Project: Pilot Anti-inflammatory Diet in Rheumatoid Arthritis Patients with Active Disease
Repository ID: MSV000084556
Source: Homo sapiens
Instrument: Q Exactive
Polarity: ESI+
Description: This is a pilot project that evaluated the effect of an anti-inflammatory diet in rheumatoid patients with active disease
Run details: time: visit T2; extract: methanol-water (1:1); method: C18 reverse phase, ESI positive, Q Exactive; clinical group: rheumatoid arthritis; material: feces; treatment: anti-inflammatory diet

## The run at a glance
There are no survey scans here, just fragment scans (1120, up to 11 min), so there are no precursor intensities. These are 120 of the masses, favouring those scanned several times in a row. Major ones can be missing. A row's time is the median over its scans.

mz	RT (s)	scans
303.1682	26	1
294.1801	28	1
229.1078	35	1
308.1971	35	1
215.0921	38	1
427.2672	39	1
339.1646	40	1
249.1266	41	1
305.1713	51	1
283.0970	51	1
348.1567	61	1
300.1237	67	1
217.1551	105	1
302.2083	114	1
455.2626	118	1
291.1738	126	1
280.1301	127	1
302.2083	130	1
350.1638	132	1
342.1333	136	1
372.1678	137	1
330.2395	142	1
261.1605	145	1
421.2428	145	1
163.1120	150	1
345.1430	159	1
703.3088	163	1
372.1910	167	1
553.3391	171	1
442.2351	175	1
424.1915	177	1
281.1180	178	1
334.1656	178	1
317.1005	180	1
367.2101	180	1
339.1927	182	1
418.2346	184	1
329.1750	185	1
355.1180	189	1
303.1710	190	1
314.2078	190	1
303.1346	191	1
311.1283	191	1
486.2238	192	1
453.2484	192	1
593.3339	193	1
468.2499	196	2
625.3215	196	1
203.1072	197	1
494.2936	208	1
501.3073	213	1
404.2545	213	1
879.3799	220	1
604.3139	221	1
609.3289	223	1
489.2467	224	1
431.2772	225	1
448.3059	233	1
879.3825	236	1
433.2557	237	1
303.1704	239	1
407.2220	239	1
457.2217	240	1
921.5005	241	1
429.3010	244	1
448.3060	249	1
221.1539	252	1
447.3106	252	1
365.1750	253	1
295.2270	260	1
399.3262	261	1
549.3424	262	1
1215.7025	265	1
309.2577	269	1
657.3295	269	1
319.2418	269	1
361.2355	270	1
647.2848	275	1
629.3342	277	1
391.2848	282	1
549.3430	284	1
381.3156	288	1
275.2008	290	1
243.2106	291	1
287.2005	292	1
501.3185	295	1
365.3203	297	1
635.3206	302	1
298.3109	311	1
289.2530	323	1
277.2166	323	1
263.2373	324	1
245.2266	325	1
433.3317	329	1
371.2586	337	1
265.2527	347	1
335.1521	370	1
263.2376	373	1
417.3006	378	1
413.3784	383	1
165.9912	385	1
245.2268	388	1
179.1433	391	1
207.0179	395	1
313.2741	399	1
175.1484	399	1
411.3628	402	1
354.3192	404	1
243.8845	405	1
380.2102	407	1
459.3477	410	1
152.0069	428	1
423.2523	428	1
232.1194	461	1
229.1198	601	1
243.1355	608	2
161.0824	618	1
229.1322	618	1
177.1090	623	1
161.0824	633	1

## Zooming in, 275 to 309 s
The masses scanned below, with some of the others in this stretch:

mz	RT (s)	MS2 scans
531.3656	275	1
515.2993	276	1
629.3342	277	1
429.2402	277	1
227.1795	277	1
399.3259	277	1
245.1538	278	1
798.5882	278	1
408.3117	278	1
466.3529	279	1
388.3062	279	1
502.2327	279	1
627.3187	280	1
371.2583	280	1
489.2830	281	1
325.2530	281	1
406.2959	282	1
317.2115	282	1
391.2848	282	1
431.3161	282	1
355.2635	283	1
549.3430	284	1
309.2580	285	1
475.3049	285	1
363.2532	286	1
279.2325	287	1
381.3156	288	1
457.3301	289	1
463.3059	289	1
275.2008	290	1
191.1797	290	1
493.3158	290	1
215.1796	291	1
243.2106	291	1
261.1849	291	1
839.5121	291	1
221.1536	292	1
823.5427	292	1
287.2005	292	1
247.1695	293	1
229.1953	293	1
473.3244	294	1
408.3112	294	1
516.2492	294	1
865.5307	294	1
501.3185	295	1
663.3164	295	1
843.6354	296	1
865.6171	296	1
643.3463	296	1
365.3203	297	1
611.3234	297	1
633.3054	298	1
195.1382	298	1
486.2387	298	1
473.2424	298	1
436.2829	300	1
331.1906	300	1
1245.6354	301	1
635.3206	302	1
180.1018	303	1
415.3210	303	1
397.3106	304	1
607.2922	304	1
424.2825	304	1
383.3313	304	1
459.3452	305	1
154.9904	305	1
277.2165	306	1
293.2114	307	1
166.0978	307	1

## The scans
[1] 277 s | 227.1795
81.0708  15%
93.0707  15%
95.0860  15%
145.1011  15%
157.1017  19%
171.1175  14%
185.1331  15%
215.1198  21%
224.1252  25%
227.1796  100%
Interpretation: Tentative composition C17H23+.
Peak formulas, by exact mass: m/z 81.0708 C6H9+ (loss of C11H14); m/z 93.0707 C7H9+ (loss of C10H14); m/z 95.0860 C7H11+ (loss of C10H12); m/z 145.1011 C11H13+ (loss of C6H10); m/z 157.1017 C12H13+ (loss of C5H10); m/z 171.1175 C13H15+ (loss of C4H8); m/z 185.1331 C14H17+ (loss of C3H6); m/z 227.1796 C17H23+ (precursor)

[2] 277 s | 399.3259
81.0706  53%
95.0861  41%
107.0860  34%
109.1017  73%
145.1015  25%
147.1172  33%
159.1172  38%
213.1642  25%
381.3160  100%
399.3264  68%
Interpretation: Ion formula C27H43O2+; adduct and structure open. Likely class: Steroids and steroid derivatives.
Peak formulas, by exact mass: m/z 81.0706 C6H9+; m/z 95.0861 C7H11+; m/z 107.0860 C8H11+; m/z 109.1017 C8H13+; m/z 145.1015 C11H13+; m/z 147.1172 C11H15+; m/z 159.1172 C12H15+; m/z 213.1642 C16H21+ (loss of C11H22O2); m/z 381.3160 C27H41O+ (loss of H2O); m/z 399.3264 C27H43O2+ (precursor)

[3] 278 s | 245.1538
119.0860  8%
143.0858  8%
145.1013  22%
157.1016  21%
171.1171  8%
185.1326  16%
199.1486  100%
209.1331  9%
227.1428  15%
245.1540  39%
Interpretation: C16H21O2+; most likely C16H20O2 as [M+H]+. No structure assigned.
Peak formulas, by exact mass: m/z 119.0860 C9H11+ (loss of C7H10O2); m/z 143.0858 C11H11+ (loss of C5H10O2); m/z 145.1013 C11H13+ (loss of C5H8O2); m/z 157.1016 C12H13+ (loss of C4H8O2); m/z 171.1171 C13H15+ (loss of C3H6O2); m/z 185.1326 C14H17+ (loss of C2H4O2); m/z 199.1486 C15H19+ (loss of CH2O2); m/z 209.1331 C16H17+ (loss of 2 H2O); m/z 227.1428 C16H19O+ (loss of H2O); m/z 245.1540 C16H21O2+ (precursor)
Possible structures for C16H20O2 [M+H]+ (probability): Fenestrel, CCC1C(c2ccccc2)=CCC(C(=O)O)C1C (21%); other (79%)

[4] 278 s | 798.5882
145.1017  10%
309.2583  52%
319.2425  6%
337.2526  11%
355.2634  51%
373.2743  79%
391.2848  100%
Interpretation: [2M+NH4]+ of C24H38O4; probably 12-Ketolithocholic acid, CC(CCC(=O)O)C1CCC2C3CCC4CC(O)CCC4(C)C3CC(=O)C12C or a near isomer. This ion alone may not settle the call.
Peak formulas, by exact mass: m/z 145.1017 C11H13+; m/z 309.2583 C23H33+; m/z 319.2425 C24H31+; m/z 337.2526 C24H33O+; m/z 355.2634 C24H35O2+; m/z 373.2743 C24H37O3+; m/z 391.2848 C24H39O4+

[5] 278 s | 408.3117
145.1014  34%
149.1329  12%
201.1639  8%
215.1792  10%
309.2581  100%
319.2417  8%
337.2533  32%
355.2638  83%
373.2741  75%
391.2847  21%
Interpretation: Appears at about the same time as scan 4, and the two masses fit one molecule, C24H38O4, as [2M+NH4]+ there and [M+NH4]+ here. C24H38O4, [M+NH4]+: 12-Ketolithocholic acid or an isomer (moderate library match). CC(CCC(=O)O)C1CCC2C3CCC4CC(O)CCC4(C)C3CC(=O)C12C.
Peak formulas, by exact mass: m/z 145.1014 C11H13+; m/z 149.1329 C11H17+; m/z 201.1639 C15H21+; m/z 215.1792 C16H23+ (loss of C8H19NO4); m/z 309.2581 C23H33+; m/z 337.2533 C24H33O+; m/z 355.2638 C24H35O2+ (loss of 2 H2O + NH3); m/z 373.2741 C24H37O3+ (loss of H2O + NH3); m/z 391.2847 C24H39O4+ (loss of NH3)

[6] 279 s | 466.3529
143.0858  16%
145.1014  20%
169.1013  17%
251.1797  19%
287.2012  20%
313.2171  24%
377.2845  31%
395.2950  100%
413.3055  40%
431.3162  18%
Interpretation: C27H48NO5+; most likely C27H44O5 as [M+NH4]+. No structure assigned.
Peak formulas, by exact mass: m/z 143.0858 C11H11+; m/z 145.1014 C11H13+; m/z 169.1013 C13H13+; m/z 251.1797 C19H23+; m/z 377.2845 C27H37O+; m/z 395.2950 C27H39O2+; m/z 413.3055 C27H41O3+ (loss of 2 H2O + NH3); m/z 431.3162 C27H43O4+ (loss of H2O + NH3)
Possible structures for C27H44O5 [M+NH4]+ (probability): 3alpha,12alpha-Dihydroxy-7-oxo-5beta-cholestan-26-oic acid, CC(CCCC(C)C1CCC2C3C(=O)CC4CC(O)CCC4(C)C3CC(O)C12C)C(=O)O (15%); CC1(C)CCC(C(C)(O)C2CCC3(O)C4=CCC5CC(O)C(O)CC5(C)C4CCC23C)O1 (4%); other (81%)

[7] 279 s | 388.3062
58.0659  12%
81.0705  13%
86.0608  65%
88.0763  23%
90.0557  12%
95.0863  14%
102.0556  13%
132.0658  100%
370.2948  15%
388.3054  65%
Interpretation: C21H42NO5+; most likely C21H41NO5 as [M+H]+. No structure assigned.
Peak formulas, by exact mass: m/z 58.0659 C3H8N+; m/z 81.0705 C6H9+; m/z 86.0608 C4H8NO+; m/z 88.0763 C4H10NO+; m/z 90.0557 C3H8NO2+; m/z 95.0863 C7H11+; m/z 102.0556 C4H8NO2+; m/z 132.0658 C5H10NO3+; m/z 388.3054 C21H42NO5+ (precursor)

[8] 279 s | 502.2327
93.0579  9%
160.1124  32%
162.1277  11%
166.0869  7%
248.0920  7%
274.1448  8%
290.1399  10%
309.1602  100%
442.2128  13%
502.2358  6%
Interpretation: Precursor loses C2H4O2 to 442.2128. By mass alone: 162.1277 C11H16N+, 160.1124 C11H14N+. No formula scored well. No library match.

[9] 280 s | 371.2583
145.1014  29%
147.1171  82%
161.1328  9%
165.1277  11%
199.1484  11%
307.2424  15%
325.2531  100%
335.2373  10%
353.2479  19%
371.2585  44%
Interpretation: Ion formula C24H35O3+; adduct and structure open. May be an in-source fragment.
Peak formulas, by exact mass: m/z 145.1014 C11H13+; m/z 147.1171 C11H15+; m/z 161.1328 C12H17+; m/z 165.1277 C11H17O+; m/z 199.1484 C15H19+ (loss of C9H16O3); m/z 307.2424 C23H31+ (loss of CH2O2 + H2O); m/z 325.2531 C23H33O+ (loss of CH2O2); m/z 335.2373 C24H31O+ (loss of 2 H2O); m/z 353.2479 C24H33O2+ (loss of H2O); m/z 371.2585 C24H35O3+ (precursor)

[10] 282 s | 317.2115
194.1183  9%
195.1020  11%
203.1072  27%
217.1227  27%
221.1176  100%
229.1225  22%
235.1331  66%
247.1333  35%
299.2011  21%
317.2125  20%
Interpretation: Ion formula C20H29O3+; adduct and structure open. Likely class: Prenol lipids.
Peak formulas, by exact mass: m/z 195.1020 C11H15O3+ (loss of C9H14); m/z 203.1072 C13H15O2+ (loss of C7H14O); m/z 217.1227 C14H17O2+ (loss of C6H12O); m/z 221.1176 C13H17O3+ (loss of C7H12); m/z 229.1225 C15H17O2+ (loss of C5H12O); m/z 235.1331 C14H19O3+ (loss of C6H10); m/z 247.1333 C15H19O3+ (loss of C5H10); m/z 299.2011 C20H27O2+ (loss of H2O); m/z 317.2125 C20H29O3+ (precursor)

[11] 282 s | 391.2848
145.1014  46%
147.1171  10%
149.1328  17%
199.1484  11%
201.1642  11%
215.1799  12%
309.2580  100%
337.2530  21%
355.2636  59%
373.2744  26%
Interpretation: Appears at about the same time as scan 4, and the two masses fit one molecule, C24H38O4, as [2M+NH4]+ there and [M+H]+ here. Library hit: 12-Ketolithocholic acid; C24H38O4; [M+H]+; C1C(O)CCC2(C)C1CCC1C2CC(=O)C2(C)C(C(C)CCC(=O)O)CCC12.
Peak formulas, by exact mass: m/z 145.1014 C11H13+; m/z 147.1171 C11H15+; m/z 149.1328 C11H17+; m/z 199.1484 C15H19+ (loss of C9H20O4); m/z 201.1642 C15H21+ (loss of C9H18O4); m/z 215.1799 C16H23+ (loss of C8H16O4); m/z 309.2580 C23H33+; m/z 337.2530 C24H33O+ (loss of 3 H2O); m/z 355.2636 C24H35O2+ (loss of 2 H2O); m/z 373.2744 C24H37O3+ (loss of H2O)

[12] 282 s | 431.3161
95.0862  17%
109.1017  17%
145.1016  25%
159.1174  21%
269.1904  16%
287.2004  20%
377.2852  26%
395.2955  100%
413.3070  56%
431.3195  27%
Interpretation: Appears at about the same time as scan 6, and together they fit one molecule, C27H44O5, as [M+NH4]+ there and [M+H-H2O]+ here. That would make the ion C27H43O4+.
Peak formulas, by exact mass: m/z 95.0862 C7H11+; m/z 109.1017 C8H13+; m/z 145.1016 C11H13+; m/z 159.1174 C12H15+; m/z 269.1904 C19H25O+ (loss of C8H18O3); m/z 287.2004 C19H27O2+ (loss of C8H16O2); m/z 377.2852 C27H37O+ (loss of 3 H2O); m/z 395.2955 C27H39O2+ (loss of 2 H2O); m/z 413.3070 C27H41O3+ (loss of H2O); m/z 431.3195 C27H43O4+ (precursor)

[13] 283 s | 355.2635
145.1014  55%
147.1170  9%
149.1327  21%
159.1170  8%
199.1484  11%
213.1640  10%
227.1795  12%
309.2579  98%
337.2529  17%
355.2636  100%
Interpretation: Ion formula C24H35O2+; adduct and structure open. May be an in-source fragment.
Peak formulas, by exact mass: m/z 145.1014 C11H13+; m/z 147.1170 C11H15+; m/z 149.1327 C11H17+; m/z 159.1170 C12H15+ (loss of C12H20O2); m/z 199.1484 C15H19+ (loss of C9H16O2); m/z 213.1640 C16H21+ (loss of C8H14O2); m/z 227.1795 C17H23+ (loss of C7H12O2); m/z 309.2579 C23H33+ (loss of CH2O2); m/z 337.2529 C24H33O+ (loss of H2O); m/z 355.2636 C24H35O2+ (precursor)

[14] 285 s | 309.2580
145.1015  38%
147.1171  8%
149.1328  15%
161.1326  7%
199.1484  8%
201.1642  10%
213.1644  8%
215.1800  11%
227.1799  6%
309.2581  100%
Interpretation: Ion formula C23H33+; adduct and structure open. May be an in-source fragment.
Peak formulas, by exact mass: m/z 145.1015 C11H13+ (loss of C12H20); m/z 147.1171 C11H15+ (loss of C12H18); m/z 149.1328 C11H17+ (loss of C12H16); m/z 161.1326 C12H17+ (loss of C11H16); m/z 199.1484 C15H19+ (loss of C8H14); m/z 201.1642 C15H21+ (loss of C8H12); m/z 213.1644 C16H21+ (loss of C7H12); m/z 215.1800 C16H23+ (loss of C7H10); m/z 227.1799 C17H23+ (loss of C6H10); m/z 309.2581 C23H33+ (precursor)

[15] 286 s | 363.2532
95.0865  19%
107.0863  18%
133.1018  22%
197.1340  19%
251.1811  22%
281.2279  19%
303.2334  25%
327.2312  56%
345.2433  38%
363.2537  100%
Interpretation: Ion formula C22H35O4+; adduct and structure open.
Peak formulas, by exact mass: m/z 95.0865 C7H11+; m/z 107.0863 C8H11+; m/z 133.1018 C10H13+; m/z 197.1340 C15H17+; m/z 251.1811 C19H23+; m/z 281.2279 C21H29+; m/z 303.2334 C20H31O2+ (loss of C2H4O2); m/z 345.2433 C22H33O3+ (loss of H2O); m/z 363.2537 C22H35O4+ (precursor)
Possible structures for C22H36O5 [M+H-H2O]+ (probability): Limaprost, CCCCC(C)CC(O)C=CC1C(O)CC(=O)C1CCCCC=CC(=O)O (20%); CCCCCC(O)C=CC1C(CCCCCCC(=O)O)=C(C(C)=O)CC1O (4%); 20-ethyl Prostaglandin E2, CCCCCCCC(O)C=CC1C(O)CC(=O)C1CC=CCCCC(=O)O (3%); other (73%)

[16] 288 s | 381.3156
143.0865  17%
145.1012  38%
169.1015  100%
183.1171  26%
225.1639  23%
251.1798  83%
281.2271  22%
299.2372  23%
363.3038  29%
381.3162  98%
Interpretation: Ion formula C27H41O+; adduct and structure open.
Peak formulas, by exact mass: m/z 143.0865 C11H11+; m/z 145.1012 C11H13+; m/z 169.1015 C13H13+; m/z 183.1171 C14H15+ (loss of C13H26O); m/z 225.1639 C17H21+ (loss of C10H20O); m/z 251.1798 C19H23+ (loss of C8H18O); m/z 281.2271 C21H29+ (loss of C6H12O); m/z 299.2372 C21H31O+ (loss of C6H10); m/z 381.3162 C27H41O+ (precursor)

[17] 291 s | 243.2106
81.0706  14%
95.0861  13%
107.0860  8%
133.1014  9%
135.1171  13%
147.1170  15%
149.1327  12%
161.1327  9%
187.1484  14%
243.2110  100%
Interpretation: Ion formula C18H27+; adduct and structure open.
Peak formulas, by exact mass: m/z 81.0706 C6H9+ (loss of C12H18); m/z 95.0861 C7H11+ (loss of C11H16); m/z 107.0860 C8H11+ (loss of C10H16); m/z 133.1014 C10H13+ (loss of C8H14); m/z 135.1171 C10H15+ (loss of C8H12); m/z 147.1170 C11H15+ (loss of C7H12); m/z 149.1327 C11H17+ (loss of C7H10); m/z 161.1327 C12H17+ (loss of C6H10); m/z 187.1484 C14H19+ (loss of C4H8); m/z 243.2110 C18H27+ (precursor)

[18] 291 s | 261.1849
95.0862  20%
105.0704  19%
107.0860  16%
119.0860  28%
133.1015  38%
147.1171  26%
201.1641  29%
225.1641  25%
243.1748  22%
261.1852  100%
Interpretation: Ion formula C17H25O2+; adduct and structure open. May be an in-source fragment.
Peak formulas, by exact mass: m/z 95.0862 C7H11+ (loss of C10H14O2); m/z 105.0704 C8H9+ (loss of C9H16O2); m/z 107.0860 C8H11+ (loss of C9H14O2); m/z 119.0860 C9H11+ (loss of C8H14O2); m/z 133.1015 C10H13+ (loss of C7H12O2); m/z 147.1171 C11H15+ (loss of C6H10O2); m/z 201.1641 C15H21+ (loss of C2H4O2); m/z 225.1641 C17H21+ (loss of 2 H2O); m/z 243.1748 C17H23O+ (loss of H2O); m/z 261.1852 C17H25O2+ (precursor)

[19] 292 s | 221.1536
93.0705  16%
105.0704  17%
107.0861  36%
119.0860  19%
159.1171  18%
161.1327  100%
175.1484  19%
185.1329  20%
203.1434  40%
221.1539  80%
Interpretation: C14H21O2+; most likely C14H20O2 as [M+H]+. No structure assigned.
Peak formulas, by exact mass: m/z 93.0705 C7H9+ (loss of C7H12O2); m/z 105.0704 C8H9+ (loss of C6H12O2); m/z 107.0861 C8H11+ (loss of C6H10O2); m/z 119.0860 C9H11+ (loss of C5H10O2); m/z 159.1171 C12H15+ (loss of C2H6O2); m/z 161.1327 C12H17+ (loss of C2H4O2); m/z 175.1484 C13H19+ (loss of CH2O2); m/z 185.1329 C14H17+ (loss of 2 H2O); m/z 203.1434 C14H19O+ (loss of H2O); m/z 221.1539 C14H21O2+ (precursor)

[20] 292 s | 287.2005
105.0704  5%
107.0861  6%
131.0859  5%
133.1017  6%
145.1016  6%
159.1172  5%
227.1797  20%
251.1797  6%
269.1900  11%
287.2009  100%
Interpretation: Ion formula C19H27O2+; adduct and structure open.
Peak formulas, by exact mass: m/z 105.0704 C8H9+ (loss of C11H18O2); m/z 107.0861 C8H11+ (loss of C11H16O2); m/z 131.0859 C10H11+ (loss of C9H16O2); m/z 133.1017 C10H13+ (loss of C9H14O2); m/z 145.1016 C11H13+ (loss of C8H14O2); m/z 159.1172 C12H15+ (loss of C7H12O2); m/z 227.1797 C17H23+ (loss of C2H4O2); m/z 251.1797 C19H23+ (loss of 2 H2O); m/z 269.1900 C19H25O+ (loss of H2O); m/z 287.2009 C19H27O2+ (precursor)

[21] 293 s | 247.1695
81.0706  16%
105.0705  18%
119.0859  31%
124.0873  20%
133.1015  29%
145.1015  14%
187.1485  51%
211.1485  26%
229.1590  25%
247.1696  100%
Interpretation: Ion formula C16H23O2+; adduct and structure open. May be an in-source fragment.
Peak formulas, by exact mass: m/z 81.0706 C6H9+ (loss of C10H14O2); m/z 105.0705 C8H9+ (loss of C8H14O2); m/z 119.0859 C9H11+ (loss of C7H12O2); m/z 133.1015 C10H13+ (loss of C6H10O2); m/z 145.1015 C11H13+ (loss of C5H10O2); m/z 187.1485 C14H19+ (loss of C2H4O2); m/z 211.1485 C16H19+ (loss of 2 H2O); m/z 229.1590 C16H21O+ (loss of H2O); m/z 247.1696 C16H23O2+ (precursor)

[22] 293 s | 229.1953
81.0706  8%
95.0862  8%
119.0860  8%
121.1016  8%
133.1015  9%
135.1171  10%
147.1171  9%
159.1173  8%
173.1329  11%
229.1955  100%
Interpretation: Ion formula C17H25+; adduct and structure open.
Peak formulas, by exact mass: m/z 81.0706 C6H9+ (loss of C11H16); m/z 95.0862 C7H11+ (loss of C10H14); m/z 119.0860 C9H11+ (loss of C8H14); m/z 121.1016 C9H13+ (loss of C8H12); m/z 133.1015 C10H13+ (loss of C7H12); m/z 135.1171 C10H15+ (loss of C7H10); m/z 147.1171 C11H15+ (loss of C6H10); m/z 159.1173 C12H15+ (loss of C5H10); m/z 173.1329 C13H17+ (loss of C4H8); m/z 229.1955 C17H25+ (precursor)

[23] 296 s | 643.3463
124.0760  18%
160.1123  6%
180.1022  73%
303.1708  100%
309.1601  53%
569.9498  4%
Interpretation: By mass alone: 160.1123 C11H14N+, 124.0760 C7H10NO+. No formula scored well. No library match.

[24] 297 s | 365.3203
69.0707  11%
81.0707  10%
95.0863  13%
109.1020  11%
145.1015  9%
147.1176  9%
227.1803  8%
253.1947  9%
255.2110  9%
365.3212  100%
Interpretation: Ion formula C27H41+; adduct and structure open. Likely class: Steroids and steroid derivatives.
Peak formulas, by exact mass: m/z 69.0707 C5H9+; m/z 81.0707 C6H9+; m/z 95.0863 C7H11+; m/z 109.1020 C8H13+; m/z 145.1015 C11H13+; m/z 147.1176 C11H15+; m/z 227.1803 C17H23+ (loss of C10H18); m/z 255.2110 C19H27+ (loss of C8H14); m/z 365.3212 C27H41+ (precursor)
Possible structures for C27H44O2 [M+H-2H2O]+ (probability): CC(C)=CCCC(C)C1CCC2C3C(O)C=C4CC(O)CCC4(C)C3CCC12C (9%); cholesta-5,7-dien-3beta,25-diol, CC(CCCC(C)(C)O)C1CCC2C3=CC=C4CC(O)CCC4(C)C3CCC21C (4%); other (87%)

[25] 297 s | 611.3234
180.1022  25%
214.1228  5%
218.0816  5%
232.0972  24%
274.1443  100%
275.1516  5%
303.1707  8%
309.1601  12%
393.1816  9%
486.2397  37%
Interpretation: Tentative formulas, best first: C36H43N4O5+ 0.11. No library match.

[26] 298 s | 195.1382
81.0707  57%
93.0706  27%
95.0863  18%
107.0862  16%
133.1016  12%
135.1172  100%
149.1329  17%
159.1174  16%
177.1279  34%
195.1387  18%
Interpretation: Ion formula C12H19O2+; adduct and structure open.
Peak formulas, by exact mass: m/z 81.0707 C6H9+ (loss of C6H10O2); m/z 93.0706 C7H9+ (loss of C5H10O2); m/z 95.0863 C7H11+ (loss of C5H8O2); m/z 107.0862 C8H11+ (loss of C4H8O2); m/z 133.1016 C10H13+ (loss of C2H6O2); m/z 135.1172 C10H15+ (loss of C2H4O2); m/z 149.1329 C11H17+ (loss of CH2O2); m/z 159.1174 C12H15+ (loss of 2 H2O); m/z 177.1279 C12H17O+ (loss of H2O); m/z 195.1387 C12H19O2+ (precursor)

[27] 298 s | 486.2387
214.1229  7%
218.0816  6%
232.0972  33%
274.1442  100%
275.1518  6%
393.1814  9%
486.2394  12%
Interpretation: Tentative formulas, best first: C29H32N3O4+ 0.33. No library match.

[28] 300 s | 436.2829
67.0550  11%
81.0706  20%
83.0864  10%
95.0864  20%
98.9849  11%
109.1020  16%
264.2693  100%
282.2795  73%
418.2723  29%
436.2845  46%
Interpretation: Probably LPE O-16:2, C21H42NO6P, as [M+H]+.
Peak formulas, by exact mass: m/z 67.0550 C5H7+; m/z 81.0706 C6H9+; m/z 83.0864 C6H11+; m/z 95.0864 C7H11+; m/z 98.9849 H4O4P+; m/z 109.1020 C8H13+; m/z 264.2693 C18H34N+ (loss of C3H9O6P); m/z 282.2795 C18H36NO+ (loss of C3H7O5P); m/z 418.2723 C21H41NO5P+ (loss of H2O); m/z 436.2845 C21H43NO6P+ (precursor)

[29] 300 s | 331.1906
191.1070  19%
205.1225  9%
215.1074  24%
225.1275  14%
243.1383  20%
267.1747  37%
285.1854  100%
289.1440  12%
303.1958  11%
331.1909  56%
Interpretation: Level 2: carnosol | C20H26O4 | [M+H]+ | CC(C)c1cc2c(c(O)c1O)C13CCCC(C)(C)C1CC2OC3=O.
Peak formulas, by exact mass: m/z 191.1070 C12H15O2+ (loss of C8H12O2); m/z 205.1225 C13H17O2+ (loss of C7H10O2); m/z 215.1074 C14H15O2+ (loss of C6H12O2); m/z 225.1275 C16H17O+ (loss of C4H10O3); m/z 243.1383 C16H19O2+ (loss of C4H8O2); m/z 267.1747 C19H23O+ (loss of CH2O2 + H2O); m/z 285.1854 C19H25O2+ (loss of CH2O2); m/z 289.1440 C17H21O4+ (loss of C3H6); m/z 303.1958 C19H27O3+ (loss of CO); m/z 331.1909 C20H27O4+ (precursor)

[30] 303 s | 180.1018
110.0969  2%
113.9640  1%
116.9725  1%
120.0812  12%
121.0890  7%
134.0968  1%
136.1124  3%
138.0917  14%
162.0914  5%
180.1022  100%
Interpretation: Ion formula C10H14NO2+; adduct and structure open. Likely class: Pyridines and derivatives.
Peak formulas, by exact mass: m/z 110.0969 C7H12N+ (loss of C3H2O2); m/z 120.0812 C8H10N+ (loss of C2H4O2); m/z 121.0890 C8H11N+•; m/z 134.0968 C9H12N+ (loss of CH2O2); m/z 136.1124 C9H14N+ (loss of CO2); m/z 138.0917 C8H12NO+ (loss of C2H2O); m/z 162.0914 C10H12NO+ (loss of H2O); m/z 180.1022 C10H14NO2+ (precursor)

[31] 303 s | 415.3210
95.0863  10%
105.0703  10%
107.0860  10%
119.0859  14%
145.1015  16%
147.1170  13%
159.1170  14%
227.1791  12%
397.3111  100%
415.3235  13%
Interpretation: Ion formula C27H43O3+; adduct and structure open.
Peak formulas, by exact mass: m/z 95.0863 C7H11+; m/z 105.0703 C8H9+; m/z 107.0860 C8H11+; m/z 119.0859 C9H11+; m/z 145.1015 C11H13+; m/z 147.1170 C11H15+; m/z 159.1170 C12H15+; m/z 397.3111 C27H41O2+ (loss of H2O); m/z 415.3235 C27H43O3+ (precursor)

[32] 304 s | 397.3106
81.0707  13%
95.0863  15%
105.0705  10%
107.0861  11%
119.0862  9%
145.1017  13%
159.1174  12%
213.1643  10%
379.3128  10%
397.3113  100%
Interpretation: Ion formula C27H41O2+; adduct and structure open.
Peak formulas, by exact mass: m/z 81.0707 C6H9+; m/z 95.0863 C7H11+; m/z 105.0705 C8H9+; m/z 107.0861 C8H11+; m/z 119.0862 C9H11+; m/z 145.1017 C11H13+; m/z 159.1174 C12H15+; m/z 213.1643 C16H21+ (loss of C11H20O2); m/z 397.3113 C27H41O2+ (precursor)

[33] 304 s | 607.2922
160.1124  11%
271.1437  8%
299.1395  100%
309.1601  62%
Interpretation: Tentative composition C36H39N4O5+. Likely class: Azoles.
Peak formulas, by exact mass: m/z 160.1124 C11H14N+; m/z 299.1395 C17H19N2O3+; m/z 309.1601 C19H21N2O2+

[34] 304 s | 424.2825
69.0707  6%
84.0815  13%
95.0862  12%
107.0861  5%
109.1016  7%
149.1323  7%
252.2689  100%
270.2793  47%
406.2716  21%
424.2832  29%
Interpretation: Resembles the [M+H]+ spectrum of LPE O-16:1 (m/z 438.2979); the precursor differs by -CH2. So [M+H]+ of C20H42NO6P. Suggests one CH2 fewer (demethylated form or lower homolog). The formula is firmer than the structure.
Peak formulas, by exact mass: m/z 69.0707 C5H9+; m/z 84.0815 C5H10N+; m/z 95.0862 C7H11+; m/z 252.2689 C17H34N+ (loss of C3H9O6P); m/z 270.2793 C17H36NO+ (loss of C3H7O5P); m/z 406.2716 C20H41NO5P+ (loss of H2O); m/z 424.2832 C20H43NO6P+ (precursor)

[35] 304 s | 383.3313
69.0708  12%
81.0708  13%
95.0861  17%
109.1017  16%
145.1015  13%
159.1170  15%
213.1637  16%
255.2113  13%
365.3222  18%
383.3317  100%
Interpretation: Ion formula C27H43O+; adduct and structure open. Likely class: Steroids and steroid derivatives.
Peak formulas, by exact mass: m/z 69.0708 C5H9+; m/z 81.0708 C6H9+; m/z 95.0861 C7H11+; m/z 109.1017 C8H13+; m/z 145.1015 C11H13+; m/z 159.1170 C12H15+; m/z 213.1637 C16H21+ (loss of C11H22O); m/z 255.2113 C19H27+ (loss of C8H16O); m/z 365.3222 C27H41+ (loss of H2O); m/z 383.3317 C27H43O+ (precursor)

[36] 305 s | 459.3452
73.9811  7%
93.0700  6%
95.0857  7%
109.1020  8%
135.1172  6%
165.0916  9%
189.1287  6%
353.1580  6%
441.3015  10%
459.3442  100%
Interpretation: Ion formula C27H48NaO4+; adduct and structure open. This ion alone may not settle the call.
Peak formulas, by exact mass: m/z 93.0700 C7H9+; m/z 95.0857 C7H11+; m/z 109.1020 C8H13+; m/z 135.1172 C10H15+; m/z 165.0916 C10H13O2+; m/z 189.1287 C13H17O+; m/z 459.3442 C27H48NaO4+ (precursor)

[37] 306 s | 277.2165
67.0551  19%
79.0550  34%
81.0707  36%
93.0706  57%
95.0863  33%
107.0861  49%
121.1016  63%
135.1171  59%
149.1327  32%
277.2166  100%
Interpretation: Ion formula C18H29O2+; adduct and structure open.
Peak formulas, by exact mass: m/z 67.0551 C5H7+; m/z 79.0550 C6H7+ (loss of C12H22O2); m/z 81.0707 C6H9+ (loss of C12H20O2); m/z 93.0706 C7H9+ (loss of C11H20O2); m/z 95.0863 C7H11+ (loss of C11H18O2); m/z 107.0861 C8H11+ (loss of C10H18O2); m/z 121.1016 C9H13+ (loss of C9H16O2); m/z 135.1171 C10H15+ (loss of C8H14O2); m/z 149.1327 C11H17+ (loss of C7H12O2); m/z 277.2166 C18H29O2+ (precursor)

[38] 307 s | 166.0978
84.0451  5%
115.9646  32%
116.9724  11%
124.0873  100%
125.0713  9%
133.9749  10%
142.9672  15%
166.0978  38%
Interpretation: C8H12N3O+; most likely C8H11N3O as [M+H]+. No structure assigned.
Peak formulas, by exact mass: m/z 84.0451 C4H6NO+ (loss of C4H6N2); m/z 124.0873 C6H10N3+ (loss of C2H2O); m/z 125.0713 C6H9N2O+ (loss of C2H3N); m/z 166.0978 C8H12N3O+ (precursor)

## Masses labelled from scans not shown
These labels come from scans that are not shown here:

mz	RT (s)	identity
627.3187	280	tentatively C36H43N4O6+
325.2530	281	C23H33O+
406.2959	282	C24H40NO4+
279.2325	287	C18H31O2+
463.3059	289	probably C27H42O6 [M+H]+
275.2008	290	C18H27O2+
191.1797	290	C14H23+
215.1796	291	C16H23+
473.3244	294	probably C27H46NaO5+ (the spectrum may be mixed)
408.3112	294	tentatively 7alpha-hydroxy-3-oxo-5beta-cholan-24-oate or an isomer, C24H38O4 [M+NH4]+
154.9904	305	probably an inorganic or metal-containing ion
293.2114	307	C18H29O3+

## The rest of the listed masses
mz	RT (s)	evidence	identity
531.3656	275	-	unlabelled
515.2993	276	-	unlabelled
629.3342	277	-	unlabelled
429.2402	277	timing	probably [M+K]+ of the molecule that gives 391.2848 (putatively 12-Ketolithocholic acid)
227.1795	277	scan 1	tentatively C17H23+
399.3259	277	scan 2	C27H43O2+
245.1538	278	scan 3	probably C16H20O2 [M+H]+
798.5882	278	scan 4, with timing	probably [2M+NH4]+ of the molecule that gives 391.2848 (putatively 12-Ketolithocholic acid)
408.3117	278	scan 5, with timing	probably [M+NH4]+ of the molecule that gives 391.2848 (putatively 12-Ketolithocholic acid)
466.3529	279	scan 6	probably C27H44O5 [M+NH4]+
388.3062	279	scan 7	probably C21H41NO5 [M+H]+
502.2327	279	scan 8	unlabelled
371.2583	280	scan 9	C24H35O3+
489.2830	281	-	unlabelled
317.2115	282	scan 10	C20H29O3+
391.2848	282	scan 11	putatively 12-Ketolithocholic acid, C24H38O4 [M+H]+
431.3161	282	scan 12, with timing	probably [M+H-H2O]+ of the molecule that gives 466.3529 (C27H44O5)
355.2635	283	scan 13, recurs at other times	C24H35O2+ (perhaps background, or a peak's tail)
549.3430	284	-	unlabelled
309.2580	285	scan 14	probably C23H33+
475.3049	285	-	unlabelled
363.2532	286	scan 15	C22H35O4+
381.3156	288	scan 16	C27H41O+
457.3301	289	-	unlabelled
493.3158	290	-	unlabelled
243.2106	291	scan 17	C18H27+
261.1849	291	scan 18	C17H25O2+
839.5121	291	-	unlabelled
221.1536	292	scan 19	probably C14H20O2 [M+H]+
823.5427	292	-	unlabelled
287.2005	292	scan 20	C19H27O2+
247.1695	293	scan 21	C16H23O2+
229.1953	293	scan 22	C17H25+
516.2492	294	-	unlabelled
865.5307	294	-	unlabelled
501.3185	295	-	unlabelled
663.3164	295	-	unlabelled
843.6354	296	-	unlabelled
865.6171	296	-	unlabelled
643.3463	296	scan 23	unlabelled
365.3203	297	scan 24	C27H41+
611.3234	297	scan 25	unlabelled
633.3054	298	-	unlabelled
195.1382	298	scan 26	C12H19O2+
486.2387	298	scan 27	unlabelled
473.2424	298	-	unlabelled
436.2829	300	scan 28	likely LPE O-16:2, C21H42NO6P [M+H]+
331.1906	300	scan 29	putatively carnosol, C20H26O4 [M+H]+
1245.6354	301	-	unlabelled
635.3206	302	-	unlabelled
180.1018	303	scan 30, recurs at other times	C10H14NO2+ (perhaps background, or a peak's tail)
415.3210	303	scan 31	C27H43O3+
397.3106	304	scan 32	C27H41O2+
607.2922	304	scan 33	tentatively C36H39N4O5+
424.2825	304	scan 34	probably C20H42NO6P [M+H]+
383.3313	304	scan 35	C27H43O+
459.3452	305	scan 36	probably C27H48NaO4+
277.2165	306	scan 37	C18H29O2+
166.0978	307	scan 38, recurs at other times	probably C8H11N3O [M+H]+ (perhaps background, or a peak's tail)

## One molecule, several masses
- At 279 s, 2 masses probably come from one molecule, C27H44O5: 466.3529 [M+NH4]+ and 431.3161 [M+H-H2O]+.
- At 282 s, 4 masses probably come from one molecule, putatively 12-Ketolithocholic acid (C24H38O4): 391.2848 [M+H]+, 408.3117 [M+NH4]+, 429.2402 [M+K]+ and 798.5882 [2M+NH4]+.